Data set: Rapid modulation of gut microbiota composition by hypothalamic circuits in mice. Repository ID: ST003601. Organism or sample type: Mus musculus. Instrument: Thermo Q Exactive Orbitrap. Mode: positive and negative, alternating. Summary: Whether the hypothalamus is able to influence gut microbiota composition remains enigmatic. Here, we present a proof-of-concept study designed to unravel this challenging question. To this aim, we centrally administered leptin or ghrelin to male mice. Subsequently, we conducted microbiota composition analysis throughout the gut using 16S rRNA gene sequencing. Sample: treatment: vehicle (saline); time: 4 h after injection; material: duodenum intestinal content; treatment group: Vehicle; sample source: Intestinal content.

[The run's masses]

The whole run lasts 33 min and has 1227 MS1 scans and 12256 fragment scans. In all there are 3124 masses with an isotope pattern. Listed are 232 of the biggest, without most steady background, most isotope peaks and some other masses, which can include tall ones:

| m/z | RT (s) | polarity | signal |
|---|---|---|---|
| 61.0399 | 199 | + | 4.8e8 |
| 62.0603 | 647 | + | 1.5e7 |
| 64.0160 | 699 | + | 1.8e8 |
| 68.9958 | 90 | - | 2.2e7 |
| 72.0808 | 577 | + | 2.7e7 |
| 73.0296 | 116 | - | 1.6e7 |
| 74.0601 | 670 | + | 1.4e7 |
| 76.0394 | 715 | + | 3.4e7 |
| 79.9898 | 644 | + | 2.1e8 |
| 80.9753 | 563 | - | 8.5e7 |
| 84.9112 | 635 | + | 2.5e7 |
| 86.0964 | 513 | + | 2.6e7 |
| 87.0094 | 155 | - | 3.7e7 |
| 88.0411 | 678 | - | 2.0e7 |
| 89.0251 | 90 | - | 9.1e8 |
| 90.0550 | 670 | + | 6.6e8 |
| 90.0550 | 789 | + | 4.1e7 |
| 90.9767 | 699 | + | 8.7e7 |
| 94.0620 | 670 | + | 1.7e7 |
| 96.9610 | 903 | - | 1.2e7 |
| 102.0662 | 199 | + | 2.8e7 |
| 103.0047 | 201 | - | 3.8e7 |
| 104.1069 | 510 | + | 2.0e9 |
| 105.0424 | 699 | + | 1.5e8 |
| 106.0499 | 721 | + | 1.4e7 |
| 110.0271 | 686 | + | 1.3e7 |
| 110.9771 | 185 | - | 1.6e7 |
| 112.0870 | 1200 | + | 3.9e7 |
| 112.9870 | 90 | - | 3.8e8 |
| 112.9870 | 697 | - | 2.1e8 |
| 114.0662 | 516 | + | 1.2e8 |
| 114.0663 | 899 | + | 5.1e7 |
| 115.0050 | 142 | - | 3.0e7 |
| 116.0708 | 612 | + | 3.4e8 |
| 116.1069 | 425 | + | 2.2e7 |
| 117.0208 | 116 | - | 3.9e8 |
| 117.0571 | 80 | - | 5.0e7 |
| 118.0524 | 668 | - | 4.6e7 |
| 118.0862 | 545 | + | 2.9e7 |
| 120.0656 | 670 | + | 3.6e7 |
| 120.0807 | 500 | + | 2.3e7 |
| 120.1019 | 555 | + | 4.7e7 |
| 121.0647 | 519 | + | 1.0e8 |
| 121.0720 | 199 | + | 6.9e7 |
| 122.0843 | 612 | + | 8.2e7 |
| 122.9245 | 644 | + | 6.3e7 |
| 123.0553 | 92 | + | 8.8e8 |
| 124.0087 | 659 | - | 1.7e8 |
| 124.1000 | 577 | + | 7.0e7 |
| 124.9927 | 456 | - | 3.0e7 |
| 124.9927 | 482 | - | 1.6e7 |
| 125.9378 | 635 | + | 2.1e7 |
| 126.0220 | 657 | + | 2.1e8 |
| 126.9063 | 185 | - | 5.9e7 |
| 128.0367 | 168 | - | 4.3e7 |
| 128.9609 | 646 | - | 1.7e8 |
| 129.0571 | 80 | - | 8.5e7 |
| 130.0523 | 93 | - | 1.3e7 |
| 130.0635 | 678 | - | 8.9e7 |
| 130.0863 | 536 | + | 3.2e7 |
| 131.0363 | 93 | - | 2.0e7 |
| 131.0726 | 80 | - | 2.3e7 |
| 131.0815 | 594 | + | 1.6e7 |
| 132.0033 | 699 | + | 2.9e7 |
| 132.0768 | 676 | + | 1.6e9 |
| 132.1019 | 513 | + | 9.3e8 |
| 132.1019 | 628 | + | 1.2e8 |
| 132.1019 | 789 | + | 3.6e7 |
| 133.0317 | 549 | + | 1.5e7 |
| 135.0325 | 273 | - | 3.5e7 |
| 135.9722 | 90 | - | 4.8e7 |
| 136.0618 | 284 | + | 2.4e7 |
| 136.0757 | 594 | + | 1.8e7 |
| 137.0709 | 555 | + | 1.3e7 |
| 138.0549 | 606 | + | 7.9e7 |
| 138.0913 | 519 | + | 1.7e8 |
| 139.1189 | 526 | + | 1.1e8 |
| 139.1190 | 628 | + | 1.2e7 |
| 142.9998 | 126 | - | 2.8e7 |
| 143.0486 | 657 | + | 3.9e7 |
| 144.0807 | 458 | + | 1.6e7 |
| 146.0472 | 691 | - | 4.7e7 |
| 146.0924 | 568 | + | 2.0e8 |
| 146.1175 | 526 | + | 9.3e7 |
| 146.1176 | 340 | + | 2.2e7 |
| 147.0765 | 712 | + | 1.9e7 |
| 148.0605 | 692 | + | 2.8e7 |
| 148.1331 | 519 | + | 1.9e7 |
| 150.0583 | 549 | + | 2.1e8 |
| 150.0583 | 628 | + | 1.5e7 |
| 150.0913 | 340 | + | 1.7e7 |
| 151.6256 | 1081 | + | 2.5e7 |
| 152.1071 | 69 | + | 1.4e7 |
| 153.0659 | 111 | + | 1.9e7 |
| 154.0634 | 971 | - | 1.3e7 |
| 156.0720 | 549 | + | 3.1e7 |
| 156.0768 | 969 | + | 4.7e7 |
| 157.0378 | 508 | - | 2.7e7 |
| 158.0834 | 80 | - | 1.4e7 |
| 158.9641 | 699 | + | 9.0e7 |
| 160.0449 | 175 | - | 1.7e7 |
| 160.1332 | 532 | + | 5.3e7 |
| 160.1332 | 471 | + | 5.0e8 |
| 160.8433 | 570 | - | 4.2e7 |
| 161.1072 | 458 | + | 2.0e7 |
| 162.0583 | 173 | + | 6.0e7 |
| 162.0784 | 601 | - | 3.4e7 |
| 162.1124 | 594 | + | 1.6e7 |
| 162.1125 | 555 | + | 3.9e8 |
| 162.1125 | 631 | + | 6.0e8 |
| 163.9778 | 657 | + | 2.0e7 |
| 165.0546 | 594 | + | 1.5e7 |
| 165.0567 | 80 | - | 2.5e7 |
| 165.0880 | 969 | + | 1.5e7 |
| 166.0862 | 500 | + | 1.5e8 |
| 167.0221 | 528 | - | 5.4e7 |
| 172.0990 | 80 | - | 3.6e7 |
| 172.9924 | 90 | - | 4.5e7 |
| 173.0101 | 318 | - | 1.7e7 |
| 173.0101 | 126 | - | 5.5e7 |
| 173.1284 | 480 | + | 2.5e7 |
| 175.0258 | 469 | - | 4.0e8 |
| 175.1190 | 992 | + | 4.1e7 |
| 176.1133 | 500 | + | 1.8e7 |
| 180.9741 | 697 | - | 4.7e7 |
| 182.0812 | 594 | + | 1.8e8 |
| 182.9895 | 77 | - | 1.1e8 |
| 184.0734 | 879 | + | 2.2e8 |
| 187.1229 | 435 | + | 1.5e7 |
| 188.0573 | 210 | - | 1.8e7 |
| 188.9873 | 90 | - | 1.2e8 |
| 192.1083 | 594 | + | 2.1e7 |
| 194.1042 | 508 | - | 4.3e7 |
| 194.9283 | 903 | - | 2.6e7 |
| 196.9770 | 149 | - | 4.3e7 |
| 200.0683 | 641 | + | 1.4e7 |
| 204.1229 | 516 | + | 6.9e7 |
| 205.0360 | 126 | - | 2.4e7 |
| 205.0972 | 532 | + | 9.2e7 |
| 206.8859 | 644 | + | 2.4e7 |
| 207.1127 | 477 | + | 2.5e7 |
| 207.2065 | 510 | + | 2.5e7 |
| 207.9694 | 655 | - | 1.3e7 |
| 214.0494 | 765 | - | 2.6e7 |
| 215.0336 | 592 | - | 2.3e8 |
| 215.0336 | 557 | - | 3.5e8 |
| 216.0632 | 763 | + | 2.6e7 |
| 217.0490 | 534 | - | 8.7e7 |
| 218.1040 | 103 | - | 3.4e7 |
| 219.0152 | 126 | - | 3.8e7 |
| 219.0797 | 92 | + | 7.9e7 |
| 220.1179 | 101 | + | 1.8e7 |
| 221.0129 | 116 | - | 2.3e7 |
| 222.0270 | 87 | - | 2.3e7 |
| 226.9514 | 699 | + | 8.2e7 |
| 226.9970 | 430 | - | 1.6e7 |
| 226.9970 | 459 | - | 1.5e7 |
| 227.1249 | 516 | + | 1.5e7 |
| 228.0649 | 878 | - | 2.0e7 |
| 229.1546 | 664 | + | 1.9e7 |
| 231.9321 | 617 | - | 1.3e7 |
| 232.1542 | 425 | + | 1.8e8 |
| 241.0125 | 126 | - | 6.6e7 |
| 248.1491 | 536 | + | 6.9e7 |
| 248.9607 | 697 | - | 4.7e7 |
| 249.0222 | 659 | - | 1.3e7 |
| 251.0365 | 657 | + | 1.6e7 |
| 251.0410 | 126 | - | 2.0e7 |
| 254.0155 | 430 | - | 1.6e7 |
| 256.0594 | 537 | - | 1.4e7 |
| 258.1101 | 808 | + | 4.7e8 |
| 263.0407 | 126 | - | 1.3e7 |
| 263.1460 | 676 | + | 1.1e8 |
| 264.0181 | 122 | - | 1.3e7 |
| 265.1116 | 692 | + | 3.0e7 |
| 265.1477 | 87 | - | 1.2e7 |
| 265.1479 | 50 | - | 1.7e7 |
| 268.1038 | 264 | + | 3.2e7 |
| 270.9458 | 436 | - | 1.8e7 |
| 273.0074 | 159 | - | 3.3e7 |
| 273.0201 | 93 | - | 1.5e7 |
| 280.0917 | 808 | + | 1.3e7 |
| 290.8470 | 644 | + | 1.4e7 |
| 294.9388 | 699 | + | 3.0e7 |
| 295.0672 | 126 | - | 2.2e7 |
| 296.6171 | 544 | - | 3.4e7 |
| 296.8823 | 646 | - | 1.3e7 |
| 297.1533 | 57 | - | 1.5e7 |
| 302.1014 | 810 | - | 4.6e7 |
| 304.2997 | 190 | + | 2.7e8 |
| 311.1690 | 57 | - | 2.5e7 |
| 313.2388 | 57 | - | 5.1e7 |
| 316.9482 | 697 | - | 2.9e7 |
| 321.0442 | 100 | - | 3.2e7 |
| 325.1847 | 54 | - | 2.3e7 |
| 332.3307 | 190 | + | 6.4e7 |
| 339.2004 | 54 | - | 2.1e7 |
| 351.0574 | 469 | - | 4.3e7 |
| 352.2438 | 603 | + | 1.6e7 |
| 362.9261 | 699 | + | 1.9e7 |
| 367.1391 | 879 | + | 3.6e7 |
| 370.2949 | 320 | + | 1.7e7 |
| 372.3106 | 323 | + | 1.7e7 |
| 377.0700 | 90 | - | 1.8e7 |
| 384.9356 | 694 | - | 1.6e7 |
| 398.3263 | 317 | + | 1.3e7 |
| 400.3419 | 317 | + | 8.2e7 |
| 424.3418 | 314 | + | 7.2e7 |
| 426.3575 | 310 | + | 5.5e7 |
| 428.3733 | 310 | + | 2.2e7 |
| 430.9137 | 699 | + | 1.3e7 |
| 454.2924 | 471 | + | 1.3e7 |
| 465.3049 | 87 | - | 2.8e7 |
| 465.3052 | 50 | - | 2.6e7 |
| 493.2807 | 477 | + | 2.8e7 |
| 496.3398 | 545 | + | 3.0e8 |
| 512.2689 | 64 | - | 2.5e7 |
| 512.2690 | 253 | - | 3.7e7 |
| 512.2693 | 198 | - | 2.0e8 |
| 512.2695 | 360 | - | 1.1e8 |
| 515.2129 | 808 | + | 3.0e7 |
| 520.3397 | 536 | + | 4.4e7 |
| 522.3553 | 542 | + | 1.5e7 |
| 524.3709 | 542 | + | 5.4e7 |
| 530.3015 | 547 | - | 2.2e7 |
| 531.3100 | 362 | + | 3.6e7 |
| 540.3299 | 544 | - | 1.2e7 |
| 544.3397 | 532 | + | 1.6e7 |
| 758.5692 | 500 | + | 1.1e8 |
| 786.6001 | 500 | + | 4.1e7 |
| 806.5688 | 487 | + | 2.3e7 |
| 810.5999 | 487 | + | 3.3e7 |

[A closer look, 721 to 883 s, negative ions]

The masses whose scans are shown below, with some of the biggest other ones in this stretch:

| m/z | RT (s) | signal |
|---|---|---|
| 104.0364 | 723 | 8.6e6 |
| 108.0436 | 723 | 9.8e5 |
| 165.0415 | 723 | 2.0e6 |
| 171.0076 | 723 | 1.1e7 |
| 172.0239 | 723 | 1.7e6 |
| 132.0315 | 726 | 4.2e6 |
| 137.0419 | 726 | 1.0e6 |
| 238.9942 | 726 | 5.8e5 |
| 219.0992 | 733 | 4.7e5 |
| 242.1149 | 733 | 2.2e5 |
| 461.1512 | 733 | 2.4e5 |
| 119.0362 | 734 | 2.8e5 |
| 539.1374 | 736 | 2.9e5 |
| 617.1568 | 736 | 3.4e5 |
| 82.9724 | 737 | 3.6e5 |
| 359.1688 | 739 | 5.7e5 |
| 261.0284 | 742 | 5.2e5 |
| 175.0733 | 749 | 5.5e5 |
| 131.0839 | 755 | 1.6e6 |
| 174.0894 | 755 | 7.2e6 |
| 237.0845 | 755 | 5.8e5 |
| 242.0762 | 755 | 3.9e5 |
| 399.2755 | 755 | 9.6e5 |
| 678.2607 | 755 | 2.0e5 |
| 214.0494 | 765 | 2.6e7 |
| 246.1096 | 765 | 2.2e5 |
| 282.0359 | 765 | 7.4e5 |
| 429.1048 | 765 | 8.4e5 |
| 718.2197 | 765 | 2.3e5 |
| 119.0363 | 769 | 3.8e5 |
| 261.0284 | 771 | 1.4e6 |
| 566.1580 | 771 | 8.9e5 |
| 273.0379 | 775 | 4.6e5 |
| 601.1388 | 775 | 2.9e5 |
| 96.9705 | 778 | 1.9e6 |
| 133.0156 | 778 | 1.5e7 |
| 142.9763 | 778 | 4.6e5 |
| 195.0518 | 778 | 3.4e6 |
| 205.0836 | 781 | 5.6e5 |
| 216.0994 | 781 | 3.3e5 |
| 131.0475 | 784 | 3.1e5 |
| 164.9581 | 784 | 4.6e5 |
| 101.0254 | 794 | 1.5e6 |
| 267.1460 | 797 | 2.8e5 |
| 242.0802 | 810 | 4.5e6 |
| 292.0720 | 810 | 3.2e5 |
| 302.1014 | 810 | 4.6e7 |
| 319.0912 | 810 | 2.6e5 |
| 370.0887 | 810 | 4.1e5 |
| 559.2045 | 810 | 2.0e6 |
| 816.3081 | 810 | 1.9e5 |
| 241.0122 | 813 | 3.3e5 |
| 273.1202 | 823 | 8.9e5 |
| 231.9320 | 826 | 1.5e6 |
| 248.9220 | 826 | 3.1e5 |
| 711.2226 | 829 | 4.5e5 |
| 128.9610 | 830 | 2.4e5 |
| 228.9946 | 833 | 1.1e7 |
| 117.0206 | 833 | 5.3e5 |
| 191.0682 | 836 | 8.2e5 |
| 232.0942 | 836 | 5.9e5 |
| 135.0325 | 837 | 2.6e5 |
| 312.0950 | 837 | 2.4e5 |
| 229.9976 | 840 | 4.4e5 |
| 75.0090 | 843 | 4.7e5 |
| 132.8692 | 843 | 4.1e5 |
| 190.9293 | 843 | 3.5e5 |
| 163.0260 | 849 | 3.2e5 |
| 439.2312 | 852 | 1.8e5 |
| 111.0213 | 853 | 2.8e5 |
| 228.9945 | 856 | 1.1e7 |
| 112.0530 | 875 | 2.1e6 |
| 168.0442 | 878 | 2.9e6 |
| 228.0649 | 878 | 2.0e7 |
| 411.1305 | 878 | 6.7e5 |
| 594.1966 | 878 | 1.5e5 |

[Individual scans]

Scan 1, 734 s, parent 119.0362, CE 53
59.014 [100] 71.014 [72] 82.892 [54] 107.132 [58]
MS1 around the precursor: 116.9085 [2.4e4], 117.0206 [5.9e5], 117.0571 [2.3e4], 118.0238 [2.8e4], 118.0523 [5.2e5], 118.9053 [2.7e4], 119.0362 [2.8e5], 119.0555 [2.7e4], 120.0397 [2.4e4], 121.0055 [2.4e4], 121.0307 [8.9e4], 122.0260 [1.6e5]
Ion formula probably C5H3N4-. Much of the strong signal is not assigned to this ion.

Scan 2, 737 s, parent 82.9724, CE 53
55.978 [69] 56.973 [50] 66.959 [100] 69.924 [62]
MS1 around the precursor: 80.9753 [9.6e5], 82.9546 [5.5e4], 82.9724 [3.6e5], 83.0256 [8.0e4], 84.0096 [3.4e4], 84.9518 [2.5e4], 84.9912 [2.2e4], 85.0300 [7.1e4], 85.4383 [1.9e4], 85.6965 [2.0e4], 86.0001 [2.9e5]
Reads as inorganic or metal-containing ion. (p = 0.65)

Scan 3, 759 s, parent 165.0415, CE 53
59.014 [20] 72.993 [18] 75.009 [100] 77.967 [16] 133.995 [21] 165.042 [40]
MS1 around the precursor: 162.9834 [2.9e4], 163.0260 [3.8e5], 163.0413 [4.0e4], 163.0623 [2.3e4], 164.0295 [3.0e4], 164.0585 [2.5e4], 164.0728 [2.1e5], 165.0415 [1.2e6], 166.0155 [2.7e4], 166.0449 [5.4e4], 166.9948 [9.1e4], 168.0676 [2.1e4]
By mass alone: 75.009 C2H3O3-, 72.993 C2HO3-, 59.014 C2H3O2-.

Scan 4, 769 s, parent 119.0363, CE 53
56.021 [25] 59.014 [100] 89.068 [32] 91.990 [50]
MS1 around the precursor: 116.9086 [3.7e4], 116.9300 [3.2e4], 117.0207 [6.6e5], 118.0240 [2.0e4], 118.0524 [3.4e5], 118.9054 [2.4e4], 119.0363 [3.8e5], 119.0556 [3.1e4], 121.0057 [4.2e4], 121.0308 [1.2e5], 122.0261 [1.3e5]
Ion formula probably C5H3N4-. Much of the strong signal is not assigned to this ion.

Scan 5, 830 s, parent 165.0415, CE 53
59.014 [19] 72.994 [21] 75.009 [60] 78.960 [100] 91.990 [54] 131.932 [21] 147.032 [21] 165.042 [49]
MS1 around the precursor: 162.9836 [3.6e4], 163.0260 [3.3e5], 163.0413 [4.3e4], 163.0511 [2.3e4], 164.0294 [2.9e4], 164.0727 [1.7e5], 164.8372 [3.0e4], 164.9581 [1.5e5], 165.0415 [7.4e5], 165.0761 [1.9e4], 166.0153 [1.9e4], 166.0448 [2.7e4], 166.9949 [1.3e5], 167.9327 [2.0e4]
Losses from the precursor: H2O to 147.032. By mass alone: 75.009 C2H3O3-, 72.994 C2HO3-, 59.014 C2H3O2-.

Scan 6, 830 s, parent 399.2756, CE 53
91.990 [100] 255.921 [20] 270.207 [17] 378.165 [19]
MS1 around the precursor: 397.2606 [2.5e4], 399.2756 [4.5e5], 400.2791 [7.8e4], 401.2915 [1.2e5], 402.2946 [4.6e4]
Ion formula probably C22H39O6-. A better scan would help confirm this. (p = 0.89)

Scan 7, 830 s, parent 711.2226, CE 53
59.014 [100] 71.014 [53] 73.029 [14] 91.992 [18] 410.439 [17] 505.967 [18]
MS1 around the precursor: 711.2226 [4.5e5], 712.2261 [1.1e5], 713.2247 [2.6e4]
By mass alone: 73.029 C3H5O2-, 71.014 C3H3O2-, 59.014 C2H3O2-. Ranked ion formulas (unconfirmed): C27H43N4O14S2-, score 0.08.

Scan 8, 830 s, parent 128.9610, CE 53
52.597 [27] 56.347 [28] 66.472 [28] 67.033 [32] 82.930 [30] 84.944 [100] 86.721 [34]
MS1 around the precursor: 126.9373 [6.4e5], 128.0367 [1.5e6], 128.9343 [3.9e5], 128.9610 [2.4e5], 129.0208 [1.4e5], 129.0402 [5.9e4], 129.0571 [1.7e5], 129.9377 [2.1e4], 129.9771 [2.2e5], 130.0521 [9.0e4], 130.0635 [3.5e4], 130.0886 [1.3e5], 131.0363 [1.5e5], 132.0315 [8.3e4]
Reads as inorganic or metal-containing ion. A better scan would help confirm this. (p = 0.78) The spectrum may be mixed.

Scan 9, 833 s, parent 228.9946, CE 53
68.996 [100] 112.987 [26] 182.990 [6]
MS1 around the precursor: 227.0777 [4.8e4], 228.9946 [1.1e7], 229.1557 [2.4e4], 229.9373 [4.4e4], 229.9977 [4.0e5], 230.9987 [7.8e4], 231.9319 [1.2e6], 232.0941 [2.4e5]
Ion formula probably C4H3F6O4-. (p = 0.84).
Fragment ions:
  68.996 CF3-
  182.990 C3HF6O2-

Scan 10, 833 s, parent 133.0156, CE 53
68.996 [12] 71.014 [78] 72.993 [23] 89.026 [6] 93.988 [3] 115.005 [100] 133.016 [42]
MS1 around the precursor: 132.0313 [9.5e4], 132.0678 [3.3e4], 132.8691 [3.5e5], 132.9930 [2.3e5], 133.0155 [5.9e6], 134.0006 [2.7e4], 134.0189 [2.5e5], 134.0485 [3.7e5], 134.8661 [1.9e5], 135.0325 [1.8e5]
Ion formula probably C5HN4O-. A better scan would help confirm this.

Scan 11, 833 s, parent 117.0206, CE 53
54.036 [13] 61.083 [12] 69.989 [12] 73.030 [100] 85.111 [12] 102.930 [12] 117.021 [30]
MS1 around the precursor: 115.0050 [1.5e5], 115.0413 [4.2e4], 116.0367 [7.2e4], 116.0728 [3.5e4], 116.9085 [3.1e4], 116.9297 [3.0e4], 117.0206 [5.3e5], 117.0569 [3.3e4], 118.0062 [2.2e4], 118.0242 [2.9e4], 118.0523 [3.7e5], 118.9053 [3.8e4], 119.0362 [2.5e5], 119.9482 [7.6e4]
Ion formula probably C5HN4-. This ion alone may not settle the call.

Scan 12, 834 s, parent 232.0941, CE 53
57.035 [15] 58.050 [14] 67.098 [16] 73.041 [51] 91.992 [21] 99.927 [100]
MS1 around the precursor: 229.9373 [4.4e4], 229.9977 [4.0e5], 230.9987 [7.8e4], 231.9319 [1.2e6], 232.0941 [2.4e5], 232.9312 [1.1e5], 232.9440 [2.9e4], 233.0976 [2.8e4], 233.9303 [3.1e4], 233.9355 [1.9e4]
By mass alone: 73.041 C2H5N2O-, 57.035 C3H5O-. The spectrum may be mixed.

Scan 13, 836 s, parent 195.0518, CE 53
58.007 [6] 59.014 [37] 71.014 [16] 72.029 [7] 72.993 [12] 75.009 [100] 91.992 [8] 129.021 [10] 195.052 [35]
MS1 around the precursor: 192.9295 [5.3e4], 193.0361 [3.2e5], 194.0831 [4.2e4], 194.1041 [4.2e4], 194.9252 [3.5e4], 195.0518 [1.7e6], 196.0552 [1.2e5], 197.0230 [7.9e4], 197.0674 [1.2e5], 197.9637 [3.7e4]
Tentatively Gluconic acid, O=C(O)C(O)C(O)C(O)C(O)CO or a related isomer (C6H12O7, [M-H]-). (p = 0.69).
Possible structures for C6H12O7 [M-H]- (probability):
  0.48 Gluconic acid, O=C(O)C(O)C(O)C(O)C(O)CO
  0.06 6-(hydroxymethyl)oxane-2,2,3,4,5-pentol, OCC1OC(O)(O)C(O)C(O)C1O
  0.05 2-[(1R)-1,2-dihydroxyethoxy]-3,4-dihydroxybutanoic acid, O=C(O)C(OC(O)CO)C(O)CO
  0.04 2-hydroperoxy-6-(hydroxymethyl)oxane-3,4,5-triol, OCC1OC(OO)C(O)C(O)C1O
  0.37 something else
Fragment ions:
  59.014 C2H3O2-
  71.014 C3H3O2-
  72.993 C2HO3-
  75.009 C2H3O3-
  195.052 C6H11O7- (precursor)

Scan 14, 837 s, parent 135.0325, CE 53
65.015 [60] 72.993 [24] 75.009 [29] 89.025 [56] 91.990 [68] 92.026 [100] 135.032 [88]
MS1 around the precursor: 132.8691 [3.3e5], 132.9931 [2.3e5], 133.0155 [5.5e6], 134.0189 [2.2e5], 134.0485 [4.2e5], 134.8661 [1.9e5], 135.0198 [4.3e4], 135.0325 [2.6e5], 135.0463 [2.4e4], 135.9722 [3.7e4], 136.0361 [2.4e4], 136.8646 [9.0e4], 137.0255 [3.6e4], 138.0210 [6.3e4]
Losses from the precursor: HNCO to 92.026.

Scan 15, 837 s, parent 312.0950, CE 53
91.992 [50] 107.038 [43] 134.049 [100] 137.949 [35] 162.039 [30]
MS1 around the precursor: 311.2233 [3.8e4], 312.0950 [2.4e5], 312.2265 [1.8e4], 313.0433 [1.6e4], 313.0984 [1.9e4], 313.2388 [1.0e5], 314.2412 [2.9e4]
Ion formula probably C11H14N5O6-. (p = 0.52).
Fragment ions:
  107.038 C6H5NO-•
  134.049 C7H6N2O-•

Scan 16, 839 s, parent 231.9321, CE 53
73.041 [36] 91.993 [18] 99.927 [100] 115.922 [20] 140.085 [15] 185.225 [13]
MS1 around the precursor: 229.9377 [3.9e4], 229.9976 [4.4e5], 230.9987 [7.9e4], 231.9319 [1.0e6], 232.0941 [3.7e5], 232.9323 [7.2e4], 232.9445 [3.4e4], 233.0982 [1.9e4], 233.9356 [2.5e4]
Reads as inorganic or metal-containing ion. A better scan would help confirm this. (p = 0.78)

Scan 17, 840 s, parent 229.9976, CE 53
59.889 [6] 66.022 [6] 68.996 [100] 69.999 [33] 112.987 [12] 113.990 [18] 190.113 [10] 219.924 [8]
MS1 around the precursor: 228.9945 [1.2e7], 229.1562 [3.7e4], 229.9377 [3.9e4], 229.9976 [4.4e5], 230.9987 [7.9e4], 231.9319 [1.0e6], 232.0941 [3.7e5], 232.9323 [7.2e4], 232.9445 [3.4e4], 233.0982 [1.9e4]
Ion formula probably C4H3F6O4-. What was isolated is the M+1 isotope of that ion. (p = 0.88)

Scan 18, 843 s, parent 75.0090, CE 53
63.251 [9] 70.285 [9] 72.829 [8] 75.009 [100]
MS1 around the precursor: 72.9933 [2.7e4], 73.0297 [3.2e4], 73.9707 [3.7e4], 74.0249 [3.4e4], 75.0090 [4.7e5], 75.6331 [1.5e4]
The ion is C2H3O3-. A better scan would help confirm this.

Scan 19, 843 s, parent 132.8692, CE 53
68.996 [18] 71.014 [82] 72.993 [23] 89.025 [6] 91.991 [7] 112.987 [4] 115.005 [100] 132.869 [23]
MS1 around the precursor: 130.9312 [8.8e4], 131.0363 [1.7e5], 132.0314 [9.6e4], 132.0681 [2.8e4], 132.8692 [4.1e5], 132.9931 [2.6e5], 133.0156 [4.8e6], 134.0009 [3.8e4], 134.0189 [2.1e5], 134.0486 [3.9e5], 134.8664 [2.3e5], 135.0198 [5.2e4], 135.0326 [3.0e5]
No confident match or formula. The spectrum may be mixed.

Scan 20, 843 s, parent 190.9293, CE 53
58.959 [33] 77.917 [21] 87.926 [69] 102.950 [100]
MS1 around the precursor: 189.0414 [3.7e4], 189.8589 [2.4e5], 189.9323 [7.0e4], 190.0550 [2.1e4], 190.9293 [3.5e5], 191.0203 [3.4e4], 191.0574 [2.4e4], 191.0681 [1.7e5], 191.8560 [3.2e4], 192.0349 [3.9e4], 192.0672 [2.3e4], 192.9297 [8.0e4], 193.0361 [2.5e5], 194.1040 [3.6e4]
Reads as inorganic or metal-containing ion. (p = 0.65)

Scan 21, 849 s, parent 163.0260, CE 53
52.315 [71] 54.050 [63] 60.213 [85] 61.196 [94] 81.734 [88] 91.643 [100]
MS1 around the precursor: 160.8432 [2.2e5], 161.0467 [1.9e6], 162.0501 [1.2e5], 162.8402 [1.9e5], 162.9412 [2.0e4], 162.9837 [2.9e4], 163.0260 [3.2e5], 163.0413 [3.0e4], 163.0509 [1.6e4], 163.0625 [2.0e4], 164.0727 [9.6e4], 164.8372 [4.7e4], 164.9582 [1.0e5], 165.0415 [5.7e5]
Ion formula probably C6H3N4O2-. A better scan would help confirm this. Much of the strong signal is not assigned to this ion.

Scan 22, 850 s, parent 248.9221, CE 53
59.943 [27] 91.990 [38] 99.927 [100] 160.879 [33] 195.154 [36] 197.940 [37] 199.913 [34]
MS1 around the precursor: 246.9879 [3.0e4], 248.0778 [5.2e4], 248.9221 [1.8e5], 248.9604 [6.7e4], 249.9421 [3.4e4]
Reads as inorganic or metal-containing ion. (p = 0.65)

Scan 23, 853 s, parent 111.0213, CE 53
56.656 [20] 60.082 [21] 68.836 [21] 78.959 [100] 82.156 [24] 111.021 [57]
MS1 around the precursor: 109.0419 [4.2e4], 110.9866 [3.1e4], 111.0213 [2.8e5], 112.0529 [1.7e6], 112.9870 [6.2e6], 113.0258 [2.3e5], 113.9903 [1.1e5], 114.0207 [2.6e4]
Reads as inorganic or metal-containing ion. A better scan would help confirm this. (p = 0.78)

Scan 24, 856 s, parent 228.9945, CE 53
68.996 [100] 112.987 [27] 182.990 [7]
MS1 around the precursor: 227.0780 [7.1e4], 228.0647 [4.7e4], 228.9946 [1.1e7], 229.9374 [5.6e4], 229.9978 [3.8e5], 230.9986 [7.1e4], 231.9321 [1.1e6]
Ion formula probably C4H3F6O4-. (p = 0.84).
Fragment ions:
  68.996 CF3-
  182.990 C3HF6O2-

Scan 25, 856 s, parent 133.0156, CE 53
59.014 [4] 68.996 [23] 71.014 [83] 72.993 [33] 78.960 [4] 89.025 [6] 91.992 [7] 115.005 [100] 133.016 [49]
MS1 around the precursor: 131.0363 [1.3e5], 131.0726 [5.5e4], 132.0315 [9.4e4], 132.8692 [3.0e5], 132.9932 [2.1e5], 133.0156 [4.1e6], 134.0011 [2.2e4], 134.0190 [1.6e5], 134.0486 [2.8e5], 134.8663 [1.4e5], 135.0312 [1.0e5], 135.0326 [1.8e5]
Ion formula probably C5HN4O-. A better scan would help confirm this.

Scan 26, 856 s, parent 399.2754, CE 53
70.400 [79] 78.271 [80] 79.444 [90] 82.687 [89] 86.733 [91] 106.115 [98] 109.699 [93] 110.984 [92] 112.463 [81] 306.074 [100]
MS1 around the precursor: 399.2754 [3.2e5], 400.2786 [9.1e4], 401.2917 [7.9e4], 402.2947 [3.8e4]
Ion formula probably C22H39O6-. Much of the strong signal is not assigned to this ion.

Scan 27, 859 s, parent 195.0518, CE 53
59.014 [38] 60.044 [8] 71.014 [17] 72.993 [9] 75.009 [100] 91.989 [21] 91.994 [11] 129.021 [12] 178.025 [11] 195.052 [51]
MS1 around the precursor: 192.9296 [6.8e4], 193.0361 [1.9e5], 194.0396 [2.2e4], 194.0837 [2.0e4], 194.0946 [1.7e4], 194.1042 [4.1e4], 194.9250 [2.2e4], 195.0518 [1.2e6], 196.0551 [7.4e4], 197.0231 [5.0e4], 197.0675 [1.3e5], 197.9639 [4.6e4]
Tentatively Gluconic acid, O=C(O)C(O)C(O)C(O)C(O)CO or a related isomer (C6H12O7, [M-H]-). (p = 0.68).
Possible structures for C6H12O7 [M-H]- (probability):
  0.47 Gluconic acid, O=C(O)C(O)C(O)C(O)C(O)CO
  0.06 6-(hydroxymethyl)oxane-2,2,3,4,5-pentol, OCC1OC(O)(O)C(O)C(O)C1O
  0.05 2-[(1R)-1,2-dihydroxyethoxy]-3,4-dihydroxybutanoic acid, O=C(O)C(OC(O)CO)C(O)CO
  0.04 2-hydroperoxy-6-(hydroxymethyl)oxane-3,4,5-triol, OCC1OC(OO)C(O)C(O)C1O
  0.38 something else
Fragment ions:
  59.014 C2H3O2-
  71.014 C3H3O2-
  72.993 C2HO3-
  75.009 C2H3O3-
  195.052 C6H11O7- (precursor)

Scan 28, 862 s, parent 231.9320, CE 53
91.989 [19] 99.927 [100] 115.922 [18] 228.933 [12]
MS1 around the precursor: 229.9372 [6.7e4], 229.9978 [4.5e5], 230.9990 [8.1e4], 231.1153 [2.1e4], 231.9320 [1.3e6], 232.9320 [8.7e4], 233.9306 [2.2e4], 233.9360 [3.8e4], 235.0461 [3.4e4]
Reads as inorganic or metal-containing ion. (p = 0.65)

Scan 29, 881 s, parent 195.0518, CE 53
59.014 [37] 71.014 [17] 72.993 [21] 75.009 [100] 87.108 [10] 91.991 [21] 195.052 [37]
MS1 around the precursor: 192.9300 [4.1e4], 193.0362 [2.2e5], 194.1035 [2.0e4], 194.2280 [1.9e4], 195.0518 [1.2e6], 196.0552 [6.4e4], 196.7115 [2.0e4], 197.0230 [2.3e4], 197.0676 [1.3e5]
Tentatively Gluconic acid, O=C(O)C(O)C(O)C(O)C(O)CO or a related isomer (C6H12O7, [M-H]-). (p = 0.68).
Possible structures for C6H12O7 [M-H]- (probability):
  0.47 Gluconic acid, O=C(O)C(O)C(O)C(O)C(O)CO
  0.06 6-(hydroxymethyl)oxane-2,2,3,4,5-pentol, OCC1OC(O)(O)C(O)C(O)C1O
  0.05 2-[(1R)-1,2-dihydroxyethoxy]-3,4-dihydroxybutanoic acid, O=C(O)C(OC(O)CO)C(O)CO
  0.04 2-hydroperoxy-6-(hydroxymethyl)oxane-3,4,5-triol, OCC1OC(OO)C(O)C(O)C1O
  0.38 something else
Fragment ions:
  59.014 C2H3O2-
  71.014 C3H3O2-
  72.993 C2HO3-
  75.009 C2H3O3-
  195.052 C6H11O7- (precursor)

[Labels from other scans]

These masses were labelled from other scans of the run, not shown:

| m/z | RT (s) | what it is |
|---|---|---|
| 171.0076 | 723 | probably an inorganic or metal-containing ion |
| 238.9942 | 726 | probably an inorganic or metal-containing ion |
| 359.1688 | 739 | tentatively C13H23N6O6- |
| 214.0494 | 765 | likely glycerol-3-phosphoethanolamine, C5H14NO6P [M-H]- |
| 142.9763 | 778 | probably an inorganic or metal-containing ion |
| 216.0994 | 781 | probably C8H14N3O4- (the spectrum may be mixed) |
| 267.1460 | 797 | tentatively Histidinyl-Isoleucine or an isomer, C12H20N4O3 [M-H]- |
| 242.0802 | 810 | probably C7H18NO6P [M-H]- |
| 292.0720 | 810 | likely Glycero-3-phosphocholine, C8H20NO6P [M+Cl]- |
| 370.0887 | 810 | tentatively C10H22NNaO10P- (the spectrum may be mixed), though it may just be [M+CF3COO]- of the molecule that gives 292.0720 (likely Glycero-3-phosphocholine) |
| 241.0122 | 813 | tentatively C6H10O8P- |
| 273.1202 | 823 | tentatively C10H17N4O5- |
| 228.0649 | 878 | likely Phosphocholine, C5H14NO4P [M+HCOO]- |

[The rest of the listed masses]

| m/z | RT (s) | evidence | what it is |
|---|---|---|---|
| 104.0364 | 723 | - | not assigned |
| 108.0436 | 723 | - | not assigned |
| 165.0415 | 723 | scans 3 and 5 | not assigned |
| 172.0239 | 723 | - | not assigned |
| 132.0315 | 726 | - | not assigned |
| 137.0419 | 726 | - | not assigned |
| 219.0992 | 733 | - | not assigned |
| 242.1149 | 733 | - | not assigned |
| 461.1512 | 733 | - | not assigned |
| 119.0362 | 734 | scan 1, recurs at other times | tentatively C5H3N4- (the spectrum may be mixed) (perhaps background, or a peak's tail) |
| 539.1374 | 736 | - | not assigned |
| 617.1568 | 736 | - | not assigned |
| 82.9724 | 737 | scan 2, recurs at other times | probably an inorganic or metal-containing ion (perhaps background, or a peak's tail) |
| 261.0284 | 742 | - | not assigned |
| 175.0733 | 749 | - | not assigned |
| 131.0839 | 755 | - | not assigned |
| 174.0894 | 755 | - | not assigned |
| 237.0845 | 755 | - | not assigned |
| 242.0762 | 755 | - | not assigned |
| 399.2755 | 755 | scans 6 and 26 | tentatively C22H39O6- |
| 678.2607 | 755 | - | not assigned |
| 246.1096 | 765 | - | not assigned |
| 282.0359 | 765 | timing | probably [M-H+HCOONa]- of the molecule that gives 214.0494 (likely glycerol-3-phosphoethanolamine) |
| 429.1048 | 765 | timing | probably [2M-H]- of the molecule that gives 214.0494 (likely glycerol-3-phosphoethanolamine) |
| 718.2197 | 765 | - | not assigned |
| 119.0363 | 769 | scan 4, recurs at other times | tentatively C5H3N4- (the spectrum may be mixed) (perhaps background, or a peak's tail) |
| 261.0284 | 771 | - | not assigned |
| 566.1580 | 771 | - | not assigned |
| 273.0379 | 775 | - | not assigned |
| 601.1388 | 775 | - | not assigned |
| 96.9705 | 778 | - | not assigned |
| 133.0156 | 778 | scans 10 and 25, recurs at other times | tentatively C5HN4O- (perhaps background, or a peak's tail) |
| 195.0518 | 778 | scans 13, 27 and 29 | tentatively Gluconic acid or an isomer, C6H12O7 [M-H]- |
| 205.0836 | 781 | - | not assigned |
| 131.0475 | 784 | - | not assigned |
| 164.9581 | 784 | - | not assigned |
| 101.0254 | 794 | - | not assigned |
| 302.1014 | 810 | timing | probably [M+HCOO]- of the molecule that gives 292.0720 (likely Glycero-3-phosphocholine) |
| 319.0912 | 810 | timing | probably [M+NO3]- of the molecule that gives 292.0720 (likely Glycero-3-phosphocholine) |
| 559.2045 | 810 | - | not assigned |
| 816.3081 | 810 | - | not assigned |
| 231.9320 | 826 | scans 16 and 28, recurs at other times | probably an inorganic or metal-containing ion (perhaps background, or a peak's tail) |
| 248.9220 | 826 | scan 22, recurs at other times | probably an inorganic or metal-containing ion (perhaps background, or a peak's tail) |
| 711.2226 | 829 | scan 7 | not assigned |
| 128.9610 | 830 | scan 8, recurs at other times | probably an inorganic or metal-containing ion (perhaps background, or a peak's tail) |
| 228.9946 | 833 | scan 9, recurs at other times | tentatively C4H3F6O4- (perhaps background, or a peak's tail) |
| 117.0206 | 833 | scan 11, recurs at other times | tentatively C5HN4- (perhaps background, or a peak's tail) |
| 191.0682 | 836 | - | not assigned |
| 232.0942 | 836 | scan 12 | not assigned |
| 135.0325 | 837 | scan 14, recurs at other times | not assigned (perhaps background, or a peak's tail) |
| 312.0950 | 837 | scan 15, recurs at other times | tentatively C11H14N5O6- (perhaps background, or a peak's tail) |
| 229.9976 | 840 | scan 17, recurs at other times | perhaps an isotope peak of C4H3F6O4- (perhaps background, or a peak's tail) |
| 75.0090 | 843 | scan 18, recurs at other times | probably C2H3O3- (perhaps background, or a peak's tail) |
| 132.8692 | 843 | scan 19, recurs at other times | not assigned (perhaps background, or a peak's tail) |
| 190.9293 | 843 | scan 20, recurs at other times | probably an inorganic or metal-containing ion (perhaps background, or a peak's tail) |
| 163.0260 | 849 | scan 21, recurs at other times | tentatively C6H3N4O2- (the spectrum may be mixed) (perhaps background, or a peak's tail) |
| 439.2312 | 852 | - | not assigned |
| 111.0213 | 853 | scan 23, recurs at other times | probably an inorganic or metal-containing ion (perhaps background, or a peak's tail) |
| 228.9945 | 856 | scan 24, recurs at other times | tentatively C4H3F6O4- (perhaps background, or a peak's tail) |
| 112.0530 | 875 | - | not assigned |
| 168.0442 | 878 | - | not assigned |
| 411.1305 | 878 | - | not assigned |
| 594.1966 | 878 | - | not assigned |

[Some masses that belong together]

- At 765 s, 3 masses probably come from one molecule, likely glycerol-3-phosphoethanolamine (C5H14NO6P): 214.0494 [M-H]-, 282.0359 [M-H+HCOONa]- and 429.1048 [2M-H]-.
- At 810 s, 3 masses probably come from one molecule, likely Glycero-3-phosphocholine (C8H20NO6P): 292.0720 [M+Cl]-, 302.1014 [M+HCOO]- and 319.0912 [M+NO3]-.